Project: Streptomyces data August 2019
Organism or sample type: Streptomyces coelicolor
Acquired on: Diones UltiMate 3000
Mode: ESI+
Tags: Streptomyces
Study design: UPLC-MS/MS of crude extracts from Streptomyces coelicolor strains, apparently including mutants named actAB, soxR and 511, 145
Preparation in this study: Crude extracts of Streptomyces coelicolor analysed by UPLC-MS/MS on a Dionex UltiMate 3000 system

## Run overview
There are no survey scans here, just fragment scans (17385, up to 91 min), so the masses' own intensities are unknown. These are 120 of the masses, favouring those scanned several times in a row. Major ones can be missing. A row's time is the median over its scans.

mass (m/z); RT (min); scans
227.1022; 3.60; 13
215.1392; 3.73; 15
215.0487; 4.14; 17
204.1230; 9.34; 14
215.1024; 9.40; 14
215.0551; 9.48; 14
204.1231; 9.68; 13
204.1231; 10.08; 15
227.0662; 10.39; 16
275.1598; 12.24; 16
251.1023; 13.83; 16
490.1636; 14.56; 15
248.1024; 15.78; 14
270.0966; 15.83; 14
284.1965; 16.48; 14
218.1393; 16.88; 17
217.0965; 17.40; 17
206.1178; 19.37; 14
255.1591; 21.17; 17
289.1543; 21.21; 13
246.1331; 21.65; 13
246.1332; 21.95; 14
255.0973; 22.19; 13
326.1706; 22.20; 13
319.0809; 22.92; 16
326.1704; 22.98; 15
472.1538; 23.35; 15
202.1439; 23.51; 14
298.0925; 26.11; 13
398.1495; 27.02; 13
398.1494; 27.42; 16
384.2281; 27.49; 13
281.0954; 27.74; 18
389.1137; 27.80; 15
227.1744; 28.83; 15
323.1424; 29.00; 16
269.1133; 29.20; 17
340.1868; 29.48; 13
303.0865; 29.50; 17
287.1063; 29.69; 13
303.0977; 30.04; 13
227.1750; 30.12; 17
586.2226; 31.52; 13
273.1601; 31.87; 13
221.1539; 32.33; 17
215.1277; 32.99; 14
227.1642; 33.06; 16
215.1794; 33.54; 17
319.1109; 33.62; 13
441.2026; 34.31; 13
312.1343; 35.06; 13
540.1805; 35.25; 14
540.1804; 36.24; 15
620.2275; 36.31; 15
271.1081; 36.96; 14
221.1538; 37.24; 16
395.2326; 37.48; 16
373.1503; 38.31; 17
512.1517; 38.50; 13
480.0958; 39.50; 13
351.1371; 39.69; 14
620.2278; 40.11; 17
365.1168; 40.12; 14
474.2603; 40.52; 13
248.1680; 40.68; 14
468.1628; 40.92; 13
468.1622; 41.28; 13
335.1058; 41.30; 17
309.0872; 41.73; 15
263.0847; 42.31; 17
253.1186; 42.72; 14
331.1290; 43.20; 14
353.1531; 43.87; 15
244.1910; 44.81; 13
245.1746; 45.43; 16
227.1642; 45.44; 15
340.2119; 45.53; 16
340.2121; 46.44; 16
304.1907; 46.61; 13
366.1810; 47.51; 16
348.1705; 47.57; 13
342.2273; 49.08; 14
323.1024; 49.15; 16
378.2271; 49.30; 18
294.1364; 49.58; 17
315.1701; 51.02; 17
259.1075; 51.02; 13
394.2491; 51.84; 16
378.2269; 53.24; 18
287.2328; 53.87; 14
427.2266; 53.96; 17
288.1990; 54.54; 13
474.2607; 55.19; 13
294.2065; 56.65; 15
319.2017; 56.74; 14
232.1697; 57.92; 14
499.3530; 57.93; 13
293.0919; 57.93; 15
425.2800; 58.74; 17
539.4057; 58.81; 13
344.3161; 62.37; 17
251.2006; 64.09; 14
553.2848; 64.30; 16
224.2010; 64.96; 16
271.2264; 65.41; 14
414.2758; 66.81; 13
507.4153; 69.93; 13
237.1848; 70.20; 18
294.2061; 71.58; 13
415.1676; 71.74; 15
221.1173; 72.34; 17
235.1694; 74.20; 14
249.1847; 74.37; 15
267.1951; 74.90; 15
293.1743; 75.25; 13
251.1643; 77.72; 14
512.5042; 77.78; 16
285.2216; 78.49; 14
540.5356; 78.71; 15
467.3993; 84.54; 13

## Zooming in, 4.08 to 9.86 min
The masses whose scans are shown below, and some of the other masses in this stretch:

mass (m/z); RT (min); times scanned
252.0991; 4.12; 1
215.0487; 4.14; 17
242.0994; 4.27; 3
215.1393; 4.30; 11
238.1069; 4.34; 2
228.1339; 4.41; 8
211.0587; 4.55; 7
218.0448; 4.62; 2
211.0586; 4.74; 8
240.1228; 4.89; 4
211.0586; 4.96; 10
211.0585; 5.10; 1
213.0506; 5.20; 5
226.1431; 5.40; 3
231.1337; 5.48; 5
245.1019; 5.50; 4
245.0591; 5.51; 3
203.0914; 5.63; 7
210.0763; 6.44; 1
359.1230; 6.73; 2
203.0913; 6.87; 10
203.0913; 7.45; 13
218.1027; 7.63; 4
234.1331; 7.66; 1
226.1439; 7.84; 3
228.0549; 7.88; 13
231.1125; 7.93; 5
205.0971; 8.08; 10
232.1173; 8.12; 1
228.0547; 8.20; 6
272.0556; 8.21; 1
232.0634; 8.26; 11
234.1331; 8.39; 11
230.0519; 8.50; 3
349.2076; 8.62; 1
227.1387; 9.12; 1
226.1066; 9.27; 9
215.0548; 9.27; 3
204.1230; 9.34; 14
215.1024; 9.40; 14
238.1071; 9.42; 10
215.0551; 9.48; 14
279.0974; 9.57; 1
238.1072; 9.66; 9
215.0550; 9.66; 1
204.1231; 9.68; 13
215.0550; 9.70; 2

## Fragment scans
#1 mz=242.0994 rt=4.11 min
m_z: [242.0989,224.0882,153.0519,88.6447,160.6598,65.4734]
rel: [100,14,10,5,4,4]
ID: Mass differences fit H2O to 224.0882. [M+Na]+ of C9H17NO5; a weak lead is pantothenic acid, CC(C)(CO)C(O)C(=O)NCCC(=O)O or something close to it. A better scan would help confirm this.
Chance of each structure for C9H17NO5 [M+Na]+:
- pantothenic acid, CC(C)(CO)C(O)C(=O)NCCC(=O)O (0.29)
- something else (0.71)

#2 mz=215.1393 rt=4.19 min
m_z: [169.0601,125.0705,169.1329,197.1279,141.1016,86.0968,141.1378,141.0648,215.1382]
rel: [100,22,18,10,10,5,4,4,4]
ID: Mass differences fit CH2O2 to 169.1329. Assigned ions: 197.1279 C10H17N2O2+, 169.1329 C9H17N2O+, 125.0705 C6H9N2O+. Ion formula probably C10H19N2O3+. Much of the strong signal is not assigned to this ion.

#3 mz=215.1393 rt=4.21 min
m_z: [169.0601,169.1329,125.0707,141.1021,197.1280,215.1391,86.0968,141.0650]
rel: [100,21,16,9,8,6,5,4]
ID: Mass differences fit CH2O2 to 169.1329. Fragment formulas: 197.1280 C10H17N2O2+, 169.1329 C9H17N2O+, 141.1021 C7H13N2O+, 125.0707 C6H9N2O+, 86.0968 C5H12N+. Ion formula probably C10H19N2O3+. Much of the strong signal is not assigned to this ion.

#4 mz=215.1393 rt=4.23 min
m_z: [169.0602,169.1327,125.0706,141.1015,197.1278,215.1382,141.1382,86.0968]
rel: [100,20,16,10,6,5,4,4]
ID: Mass differences fit CH2O2 to 169.1327. Peaks explained: 169.1327 C9H17N2O+, 125.0706 C6H9N2O+. Ion formula probably C10H19N2O3+. Much of the strong signal is not assigned to this ion.

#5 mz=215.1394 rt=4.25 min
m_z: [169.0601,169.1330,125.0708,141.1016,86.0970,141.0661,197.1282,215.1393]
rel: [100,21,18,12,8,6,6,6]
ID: Mass differences fit CH2O2 to 169.1330. Ion formula probably C10H19N2O3+. Much of the strong signal is not assigned to this ion.

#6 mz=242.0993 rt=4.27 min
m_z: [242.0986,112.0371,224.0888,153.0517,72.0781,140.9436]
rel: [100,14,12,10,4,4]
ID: Mass differences fit H2O to 224.0888. Fragments: 224.0888 C9H15NNaO4+, 153.0517 C6H10NaO3+, 112.0371 C3H7NNaO2+. [M+Na]+ of C9H17NO5; a weak lead is pantothenic acid, CC(C)(CO)C(O)C(=O)NCCC(=O)O or something close to it. Class: Organooxygen compounds.
Chance of each structure for C9H17NO5 [M+Na]+:
- pantothenic acid, CC(C)(CO)C(O)C(=O)NCCC(=O)O (0.32)
- something else (0.68)

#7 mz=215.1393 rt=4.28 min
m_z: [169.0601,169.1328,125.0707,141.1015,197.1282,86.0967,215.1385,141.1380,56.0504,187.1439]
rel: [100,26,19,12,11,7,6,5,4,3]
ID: Mass differences fit H2O to 197.1282, CH2O2 to 169.1328. Assigned product ions: 197.1282 C10H17N2O2+, 169.1328 C9H17N2O+, 141.1015 C7H13N2O+, 125.0707 C6H9N2O+. Ion formula probably C10H19N2O3+. Much of the strong signal is not assigned to this ion.

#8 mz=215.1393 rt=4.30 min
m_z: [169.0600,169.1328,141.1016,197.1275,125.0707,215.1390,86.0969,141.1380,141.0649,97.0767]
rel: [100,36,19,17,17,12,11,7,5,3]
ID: Mass differences fit H2O to 197.1275, CH2O2 to 169.1328, C5H7NO3 to 86.0969. Assigned ions: 197.1275 C10H17N2O2+, 169.1328 C9H17N2O+, 141.1016 C7H13N2O+. Ion formula probably C10H19N2O3+.
Chance of each structure for C10H18N2O3 [M+H]+:
- CC(C)CC1NC(=O)C(C(C)O)NC1=O (0.14)
- 3-butan-2-yl-6-(1-hydroxyethyl)piperazine-2,5-dione, CCC(C)C1NC(=O)C(C(C)O)NC1=O (in silico) (0.03)
- something else (0.83)

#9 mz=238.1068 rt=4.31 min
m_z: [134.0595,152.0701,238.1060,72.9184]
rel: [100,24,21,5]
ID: Assigned ions: 152.0701 C8H10NO2+, 134.0595 C8H8NO+. Ion C12H16NO4+, likely [M+H]+ of C12H15NO4; structure open.
Chance of each structure for C12H15NO4 [M+H]+:
- (N-propan-2-yloxycarbonylanilino) acetate, CC(=O)ON(C(=O)OC(C)C)c1ccccc1 (0.18)
- something else (0.82)

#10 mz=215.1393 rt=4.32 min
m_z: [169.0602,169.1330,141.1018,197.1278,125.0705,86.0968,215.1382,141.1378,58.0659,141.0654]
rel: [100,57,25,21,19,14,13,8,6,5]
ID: Mass differences fit H2O to 197.1278, CH2O2 to 169.1330, C5H7NO3 to 86.0968. Fragment formulas: 169.1330 C9H17N2O+, 141.1018 C7H13N2O+. Ion formula probably C10H19N2O3+.
Chance of each structure for C10H18N2O3 [M+H]+:
- CC(C)CC1NC(=O)C(C(C)O)NC1=O (0.14)
- 3-butan-2-yl-6-(1-hydroxyethyl)piperazine-2,5-dione, CCC(C)C1NC(=O)C(C(C)O)NC1=O (in silico) (0.03)
- something else (0.83)

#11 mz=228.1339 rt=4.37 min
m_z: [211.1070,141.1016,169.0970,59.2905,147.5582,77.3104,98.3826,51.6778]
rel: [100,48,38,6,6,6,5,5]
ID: Mass differences fit NH3 to 211.1070. Peaks explained: 211.1070 C10H15N2O3+, 169.0970 C8H13N2O2+, 141.1016 C7H13N2O+. Ion C10H18N3O3+, likely [M+H]+ of C10H17N3O3; structure open.
Chance of each structure for C10H17N3O3 [M+H]+:
- CC(C)CC1NC(=O)C(CC(N)=O)NC1=O (0.07)
- Cordycedipeptide A, CCC(C)C1NC(=O)C(CC(N)=O)NC1=O (0.07)
- something else (0.86)

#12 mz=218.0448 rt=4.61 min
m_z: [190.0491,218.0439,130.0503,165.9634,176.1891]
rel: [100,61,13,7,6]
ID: Mass differences fit CO to 190.0491. Ion C11H8NO4+, likely [M+H]+ of C11H7NO4; structure open.

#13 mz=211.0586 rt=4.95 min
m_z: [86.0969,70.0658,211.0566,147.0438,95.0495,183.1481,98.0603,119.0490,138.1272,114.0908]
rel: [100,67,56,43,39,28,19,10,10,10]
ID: No formula scored well. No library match.

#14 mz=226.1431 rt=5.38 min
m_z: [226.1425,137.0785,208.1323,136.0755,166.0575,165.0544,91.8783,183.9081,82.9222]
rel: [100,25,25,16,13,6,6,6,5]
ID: Mass differences fit H2O to 208.1323. Ion formula probably C12H20NO3+. A better scan would help confirm this.

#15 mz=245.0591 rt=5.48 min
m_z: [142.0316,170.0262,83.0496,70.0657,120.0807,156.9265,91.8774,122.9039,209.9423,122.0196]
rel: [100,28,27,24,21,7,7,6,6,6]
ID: Mass differences fit C2H5NO2 to 170.0262. Fragments: 170.0262 C7H8NO2S+, 142.0316 C6H8NOS+, 83.0496 C5H7O+. Ion C9H13N2O4S+, likely [M+H]+ of C9H12N2O4S; structure open. Class: Carboxylic acids and derivatives.
Chance of each structure for C9H12N2O4S [M+H]+:
- O=C(O)CNC(=O)C1CSC2CCC(=O)N21 (in silico) (0.13)
- Cc1sc(=O)n(CC(=O)NCC(=O)O)c1C (0.06)
- something else (0.81)

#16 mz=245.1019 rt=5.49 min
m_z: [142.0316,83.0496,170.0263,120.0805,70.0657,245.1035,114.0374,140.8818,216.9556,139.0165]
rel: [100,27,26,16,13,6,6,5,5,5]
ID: Mass differences fit C6H10O5 to 83.0496. By mass alone: 120.0805 C8H10N+, 70.0657 C4H8N+. Often a marker: 120.0805 (phenylalanine immonium); isomers are possible. No formula scored well. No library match.

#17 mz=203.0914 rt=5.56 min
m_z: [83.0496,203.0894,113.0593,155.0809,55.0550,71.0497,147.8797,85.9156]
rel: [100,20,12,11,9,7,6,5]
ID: Assigned ions: 113.0593 C6H9O2+, 83.0496 C5H7O+, 71.0497 C4H7O+, 55.0550 C4H7+. Ion C9H15O5+, likely [M+H]+ of C9H14O5; structure open. Class: Carboxylic acids and derivatives.
Chance of each structure:
- CC(=O)OCC12COC(C)(OC1)OC2 as [M+H]+ (0.11)
- [3-(acetyloxymethyl)oxetan-3-yl]methyl acetate, CC(=O)OCC1(COC(C)=O)COC1 as [M+H]+ (0.11)
- CC(=O)OCC(CO)(CO)COC(C)=O as [M+H-H2O]+ (0.10)
- something else (0.68)

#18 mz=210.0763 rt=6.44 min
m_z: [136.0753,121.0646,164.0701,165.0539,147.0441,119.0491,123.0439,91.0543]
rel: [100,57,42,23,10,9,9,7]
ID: Mass differences fit CH3NO to 165.0539, CH2O2 to 164.0701, C2H2O3 to 136.0753. Fragments: 136.0753 C8H10NO+, 121.0646 C8H9O+. Tentatively N-Formyl-tyrosine, O=CNC(Cc1ccc(O)cc1)C(=O)O (C10H11NO4, [M+H]+). Class: Carboxylic acids and derivatives.
Chance of each structure for C10H11NO4 [M+H]+:
- N-Formyl-tyrosine, O=CNC(Cc1ccc(O)cc1)C(=O)O (0.57)
- [5-(2-formamidoethyl)-2-hydroxyphenyl] formate, O=CNCCc1ccc(O)c(OC=O)c1 (0.04)
- something else (0.39)

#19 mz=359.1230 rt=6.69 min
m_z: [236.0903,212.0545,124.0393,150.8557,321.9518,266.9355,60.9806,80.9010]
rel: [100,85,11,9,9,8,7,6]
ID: Fragment formulas: 236.0903 C12H14NO4+, 212.0545 C9H10NO5+. Ion formula probably C18H19N2O6+.

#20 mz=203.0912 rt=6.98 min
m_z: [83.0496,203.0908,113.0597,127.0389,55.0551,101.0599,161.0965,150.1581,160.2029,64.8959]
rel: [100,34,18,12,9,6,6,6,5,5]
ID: Assigned product ions: 127.0389 C6H7O3+, 113.0597 C6H9O2+, 101.0599 C5H9O2+, 83.0496 C5H7O+, 55.0551 C4H7+. Ion C9H15O5+, likely [M+H]+ of C9H14O5; structure open. Class: Carboxylic acids and derivatives.
Chance of each structure:
- CC(=O)OCC12COC(C)(OC1)OC2 as [M+H]+ (0.11)
- [3-(acetyloxymethyl)oxetan-3-yl]methyl acetate, CC(=O)OCC1(COC(C)=O)COC1 as [M+H]+ (0.11)
- CC(=O)OCC(CO)(CO)COC(C)=O as [M+H-H2O]+ (0.10)
- something else (0.68)

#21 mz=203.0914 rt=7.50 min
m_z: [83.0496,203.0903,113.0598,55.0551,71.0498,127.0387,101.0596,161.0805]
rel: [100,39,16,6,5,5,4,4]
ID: Peaks explained: 127.0387 C6H7O3+, 113.0598 C6H9O2+, 101.0596 C5H9O2+, 83.0496 C5H7O+, 71.0498 C4H7O+, 55.0551 C4H7+. Ion C9H15O5+, likely [M+H]+ of C9H14O5; structure open. Class: Carboxylic acids and derivatives.
Chance of each structure:
- CC(=O)OCC12COC(C)(OC1)OC2 as [M+H]+ (0.11)
- [3-(acetyloxymethyl)oxetan-3-yl]methyl acetate, CC(=O)OCC1(COC(C)=O)COC1 as [M+H]+ (0.11)
- CC(=O)OCC(CO)(CO)COC(C)=O as [M+H-H2O]+ (0.10)
- something else (0.68)

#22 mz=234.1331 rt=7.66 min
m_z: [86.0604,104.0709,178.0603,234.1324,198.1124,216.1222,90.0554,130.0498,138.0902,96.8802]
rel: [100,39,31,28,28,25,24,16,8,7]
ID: Mass differences fit H2O to 216.1222, 2 H2O to 198.1124. Assigned product ions: 104.0709 C4H10NO2+, 86.0604 C4H8NO+. Tentatively Hopantenic acid, CC(C)(CO)C(O)C(=O)NCCCC(=O)O (C10H19NO5, [M+H]+). Class: Carboxylic acids and derivatives.
Chance of each structure for C10H19NO5 [M+H]+:
- Hopantenic acid, CC(C)(CO)C(O)C(=O)NCCCC(=O)O (0.65)
- something else (0.35)

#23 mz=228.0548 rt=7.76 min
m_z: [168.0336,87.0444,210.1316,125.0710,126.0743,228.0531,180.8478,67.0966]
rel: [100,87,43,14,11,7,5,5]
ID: Mass differences fit C2H4O2 to 168.0336. Tentatively 2-[bis(2-chloroethyl)amino]ethyl acetate, CC(=O)OCCN(CCCl)CCCl (C8H15Cl2NO2, [M+H]+). Class: Organonitrogen compounds.
Chance of each structure for C8H15Cl2NO2 [M+H]+:
- 2-[bis(2-chloroethyl)amino]ethyl acetate, CC(=O)OCCN(CCCl)CCCl (0.68)
- something else (0.32)

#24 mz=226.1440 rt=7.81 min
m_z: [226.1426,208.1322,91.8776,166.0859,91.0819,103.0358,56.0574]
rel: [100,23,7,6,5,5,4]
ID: Mass differences fit H2O to 208.1322. Fragment formulas: 208.1322 C12H18NO2+, 166.0859 C9H12NO2+. Ion C12H20NO3+, likely [M+H]+ of C12H19NO3; structure open.
Chance of each structure for C12H19NO3 [M+H]+:
- Metiprenaline, COc1cc(C(O)CNC(C)C)ccc1O (0.16)
- something else (0.84)

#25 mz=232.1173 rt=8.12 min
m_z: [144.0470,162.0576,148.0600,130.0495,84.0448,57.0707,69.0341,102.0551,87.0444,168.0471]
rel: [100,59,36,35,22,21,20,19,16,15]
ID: By mass alone: 130.0495 C5H8NO3+, 102.0551 C4H8NO2+, 87.0444 C4H7O2+, 84.0448 C4H6NO+, 57.0707 C4H9+. Often a marker: 84.0448 (glutamate or glutamine fragment); isomers are possible. No formula scored well. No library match.

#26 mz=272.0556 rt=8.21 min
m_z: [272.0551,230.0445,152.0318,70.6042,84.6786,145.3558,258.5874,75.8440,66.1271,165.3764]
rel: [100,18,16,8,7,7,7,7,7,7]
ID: Mass differences fit C2H2O to 230.0445. Ion formula C9H15NNaO5S+; adduct and structure open. Another ion of the same compound would help confirm this.

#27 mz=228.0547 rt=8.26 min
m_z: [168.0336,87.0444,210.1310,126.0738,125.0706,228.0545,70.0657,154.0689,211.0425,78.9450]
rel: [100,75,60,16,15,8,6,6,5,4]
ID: Mass differences fit C2H4O2 to 168.0336. Assigned ions: 168.0336 C6H12Cl2N+, 87.0444 C4H7O2+, 70.0657 C4H8N+. Tentatively 2-[bis(2-chloroethyl)amino]ethyl acetate, CC(=O)OCCN(CCCl)CCCl (C8H15Cl2NO2, [M+H]+). Class: Organonitrogen compounds.
Chance of each structure for C8H15Cl2NO2 [M+H]+:
- 2-[bis(2-chloroethyl)amino]ethyl acetate, CC(=O)OCCN(CCCl)CCCl (0.68)
- something else (0.32)

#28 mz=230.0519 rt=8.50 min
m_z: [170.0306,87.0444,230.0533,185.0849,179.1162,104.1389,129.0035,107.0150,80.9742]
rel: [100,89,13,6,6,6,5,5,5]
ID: Mass differences fit C2H4O2 to 170.0306. Ion formula probably C8H16Cl2NO2+. What was isolated is the M+2 isotope of that ion.

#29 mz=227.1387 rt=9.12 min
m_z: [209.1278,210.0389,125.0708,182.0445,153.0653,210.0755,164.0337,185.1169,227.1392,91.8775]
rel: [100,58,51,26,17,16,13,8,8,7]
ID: Mass differences fit H2O to 209.1278. Fragment formulas: 209.1278 C11H17N2O2+, 185.1169 C10H17O3+, 153.0653 C7H9N2O2+, 125.0708 C6H9N2O+. Ion C11H19N2O3+, likely [M+H]+ of C11H18N2O3; structure open.

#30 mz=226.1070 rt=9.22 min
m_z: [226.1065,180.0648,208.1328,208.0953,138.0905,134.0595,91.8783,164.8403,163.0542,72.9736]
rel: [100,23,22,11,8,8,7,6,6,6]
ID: Mass differences fit H2O to 208.0953, C2H6O to 180.0648. No formula scored well. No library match.

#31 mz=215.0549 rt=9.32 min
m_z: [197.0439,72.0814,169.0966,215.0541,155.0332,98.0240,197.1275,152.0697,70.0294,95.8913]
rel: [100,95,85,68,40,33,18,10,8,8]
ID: Mass differences fit H2O to 197.0439, C2H4O2 to 155.0332. Assigned ions: 197.0439 C9H9O5+, 155.0332 C7H7O4+. Ion C9H11O6+, likely [M+H]+ of C9H10O6; structure open. Much of the strong signal is not assigned to this ion.

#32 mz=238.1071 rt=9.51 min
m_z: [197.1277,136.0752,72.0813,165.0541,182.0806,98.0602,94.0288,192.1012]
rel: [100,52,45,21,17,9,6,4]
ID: Peaks explained: 182.0806 C9H12NO3+, 165.0541 C9H9O3+, 136.0752 C8H10NO+, 72.0813 C4H10N+. Ion C12H16NO4+, likely [M+H]+ of C12H15NO4; structure open. Class: Carboxylic acids and derivatives.
Chance of each structure for C12H15NO4 [M+H]+:
- 3-(4-hydroxyphenyl)-2-(propanoylamino)propanoic acid, CCC(=O)NC(Cc1ccc(O)cc1)C(=O)O (0.20)
- something else (0.80)

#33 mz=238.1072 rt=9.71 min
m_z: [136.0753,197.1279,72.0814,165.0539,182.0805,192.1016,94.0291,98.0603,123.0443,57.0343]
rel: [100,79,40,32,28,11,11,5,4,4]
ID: Peaks explained: 192.1016 C11H14NO2+, 182.0805 C9H12NO3+, 165.0539 C9H9O3+, 136.0753 C8H10NO+, 94.0291 C5H4NO+, 72.0814 C4H10N+. Ion C12H16NO4+, likely [M+H]+ of C12H15NO4; structure open. Class: Carboxylic acids and derivatives.
Chance of each structure for C12H15NO4 [M+H]+:
- 3-(4-hydroxyphenyl)-2-(propanoylamino)propanoic acid, CCC(=O)NC(Cc1ccc(O)cc1)C(=O)O (0.20)
- something else (0.80)

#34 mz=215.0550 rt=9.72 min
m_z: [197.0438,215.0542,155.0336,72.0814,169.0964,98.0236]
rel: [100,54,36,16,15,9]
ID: Assigned ions: 197.0438 C9H9O5+, 155.0336 C7H7O4+. Ion C9H11O6+, likely [M+H]+ of C9H10O6; structure open.

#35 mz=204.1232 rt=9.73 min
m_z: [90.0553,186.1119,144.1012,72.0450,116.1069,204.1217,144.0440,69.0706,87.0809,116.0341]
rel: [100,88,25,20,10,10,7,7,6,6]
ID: Assigned ions: 186.1119 C9H16NO3+, 144.1012 C7H14NO2+, 116.1069 C6H14NO+, 90.0553 C3H8NO2+, 72.0450 C3H6NO+, 69.0706 C5H9+. Ion formula C9H18NO4+; adduct and structure open. Class: Carboxylic acids and derivatives.

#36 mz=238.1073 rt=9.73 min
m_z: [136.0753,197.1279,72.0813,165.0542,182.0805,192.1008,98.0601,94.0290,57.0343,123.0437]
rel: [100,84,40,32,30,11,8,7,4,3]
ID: Ion C12H16NO4+, likely [M+H]+ of C12H15NO4; structure open. Class: Carboxylic acids and derivatives.
Chance of each structure for C12H15NO4 [M+H]+:
- 3-(4-hydroxyphenyl)-2-(propanoylamino)propanoic acid, CCC(=O)NC(Cc1ccc(O)cc1)C(=O)O (0.20)
- something else (0.80)

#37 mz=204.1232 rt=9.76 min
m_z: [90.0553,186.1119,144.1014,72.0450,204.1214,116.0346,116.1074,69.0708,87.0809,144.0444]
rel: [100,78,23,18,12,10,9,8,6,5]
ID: Assigned ions: 186.1119 C9H16NO3+, 144.1014 C7H14NO2+, 90.0553 C3H8NO2+. Ion formula C9H18NO4+; adduct and structure open. Class: Carboxylic acids and derivatives.

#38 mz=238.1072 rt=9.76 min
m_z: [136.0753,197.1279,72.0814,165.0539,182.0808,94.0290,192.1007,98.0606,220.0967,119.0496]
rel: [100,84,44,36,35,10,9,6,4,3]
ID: Peaks explained: 192.1007 C11H14NO2+, 182.0808 C9H12NO3+, 165.0539 C9H9O3+, 136.0753 C8H10NO+, 94.0290 C5H4NO+, 72.0814 C4H10N+. Ion C12H16NO4+, likely [M+H]+ of C12H15NO4; structure open. Class: Carboxylic acids and derivatives.
Chance of each structure for C12H15NO4 [M+H]+:
- 3-(4-hydroxyphenyl)-2-(propanoylamino)propanoic acid, CCC(=O)NC(Cc1ccc(O)cc1)C(=O)O (0.20)
- something else (0.80)

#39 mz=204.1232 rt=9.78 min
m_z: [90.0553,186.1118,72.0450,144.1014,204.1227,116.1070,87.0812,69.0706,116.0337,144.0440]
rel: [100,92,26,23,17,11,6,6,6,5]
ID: Assigned ions: 186.1118 C9H16NO3+, 144.1014 C7H14NO2+, 116.1070 C6H14NO+, 90.0553 C3H8NO2+, 87.0812 C5H11O+, 72.0450 C3H6NO+. Ion formula C9H18NO4+; adduct and structure open. Class: Carboxylic acids and derivatives.

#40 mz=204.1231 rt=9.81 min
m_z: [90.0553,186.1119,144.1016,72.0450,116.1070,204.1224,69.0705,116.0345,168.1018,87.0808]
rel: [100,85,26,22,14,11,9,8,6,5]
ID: Fragments: 186.1119 C9H16NO3+, 90.0553 C3H8NO2+. Ion formula C9H18NO4+; adduct and structure open. Class: Carboxylic acids and derivatives.

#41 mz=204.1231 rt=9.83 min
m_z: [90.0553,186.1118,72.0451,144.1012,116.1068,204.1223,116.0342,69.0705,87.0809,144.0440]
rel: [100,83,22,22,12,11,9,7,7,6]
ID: Ion formula C9H18NO4+; adduct and structure open. Class: Carboxylic acids and derivatives.

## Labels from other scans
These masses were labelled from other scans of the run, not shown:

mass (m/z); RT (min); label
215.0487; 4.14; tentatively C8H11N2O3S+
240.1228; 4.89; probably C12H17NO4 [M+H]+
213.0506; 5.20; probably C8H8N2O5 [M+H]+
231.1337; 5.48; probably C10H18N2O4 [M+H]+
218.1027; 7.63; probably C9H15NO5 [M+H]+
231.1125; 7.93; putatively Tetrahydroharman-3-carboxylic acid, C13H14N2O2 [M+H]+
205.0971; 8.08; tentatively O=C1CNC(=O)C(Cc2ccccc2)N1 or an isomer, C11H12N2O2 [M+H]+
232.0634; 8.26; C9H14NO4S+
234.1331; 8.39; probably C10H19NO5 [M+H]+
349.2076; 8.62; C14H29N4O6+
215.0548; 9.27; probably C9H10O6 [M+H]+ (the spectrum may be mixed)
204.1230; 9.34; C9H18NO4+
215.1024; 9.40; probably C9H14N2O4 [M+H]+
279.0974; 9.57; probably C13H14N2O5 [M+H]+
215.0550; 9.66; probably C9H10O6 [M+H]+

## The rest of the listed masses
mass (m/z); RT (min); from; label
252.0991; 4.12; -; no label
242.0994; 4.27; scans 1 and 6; tentatively pantothenic acid or an isomer, C9H17NO5 [M+Na]+
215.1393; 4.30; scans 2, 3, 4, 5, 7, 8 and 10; tentatively C10H19N2O3+ (the spectrum may be mixed)
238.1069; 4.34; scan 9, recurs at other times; probably C12H15NO4 [M+H]+ (perhaps background, or a peak's tail)
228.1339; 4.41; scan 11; probably C10H17N3O3 [M+H]+
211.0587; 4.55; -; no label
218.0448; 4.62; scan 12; probably C11H7NO4 [M+H]+
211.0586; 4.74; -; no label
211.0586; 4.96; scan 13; no label
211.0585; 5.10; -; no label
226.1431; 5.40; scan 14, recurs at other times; tentatively C12H20NO3+ (perhaps background, or a peak's tail)
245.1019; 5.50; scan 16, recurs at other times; no label (perhaps background, or a peak's tail)
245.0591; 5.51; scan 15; probably C9H12N2O4S [M+H]+
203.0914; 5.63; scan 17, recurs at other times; probably C9H14O5 [M+H]+ (perhaps background, or a peak's tail)
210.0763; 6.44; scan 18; tentatively N-Formyl-tyrosine, C10H11NO4 [M+H]+
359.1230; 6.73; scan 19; tentatively C18H19N2O6+
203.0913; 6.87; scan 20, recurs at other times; probably C9H14O5 [M+H]+ (perhaps background, or a peak's tail)
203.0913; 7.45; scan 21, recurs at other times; probably C9H14O5 [M+H]+ (perhaps background, or a peak's tail)
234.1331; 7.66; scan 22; tentatively Hopantenic acid, C10H19NO5 [M+H]+
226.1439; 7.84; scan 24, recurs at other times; probably C12H19NO3 [M+H]+ (perhaps background, or a peak's tail)
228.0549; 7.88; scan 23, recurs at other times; tentatively 2-[bis(2-chloroethyl)amino]ethyl acetate, C8H15Cl2NO2 [M+H]+ (perhaps background, or a peak's tail)
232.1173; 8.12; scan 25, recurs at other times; no label (perhaps background, or a peak's tail)
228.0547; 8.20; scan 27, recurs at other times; tentatively 2-[bis(2-chloroethyl)amino]ethyl acetate, C8H15Cl2NO2 [M+H]+ (perhaps background, or a peak's tail)
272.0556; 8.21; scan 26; probably C9H15NNaO5S+
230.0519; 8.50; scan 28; perhaps an isotope peak of C8H16Cl2NO2+
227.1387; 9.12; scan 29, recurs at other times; probably C11H18N2O3 [M+H]+ (perhaps background, or a peak's tail)
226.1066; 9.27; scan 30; no label
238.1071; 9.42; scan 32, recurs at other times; probably C12H15NO4 [M+H]+ (perhaps background, or a peak's tail)
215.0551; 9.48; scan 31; probably C9H10O6 [M+H]+ (the spectrum may be mixed)
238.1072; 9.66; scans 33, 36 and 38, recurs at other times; probably C12H15NO4 [M+H]+ (perhaps background, or a peak's tail)
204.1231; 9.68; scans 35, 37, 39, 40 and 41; C9H18NO4+
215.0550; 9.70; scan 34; probably C9H10O6 [M+H]+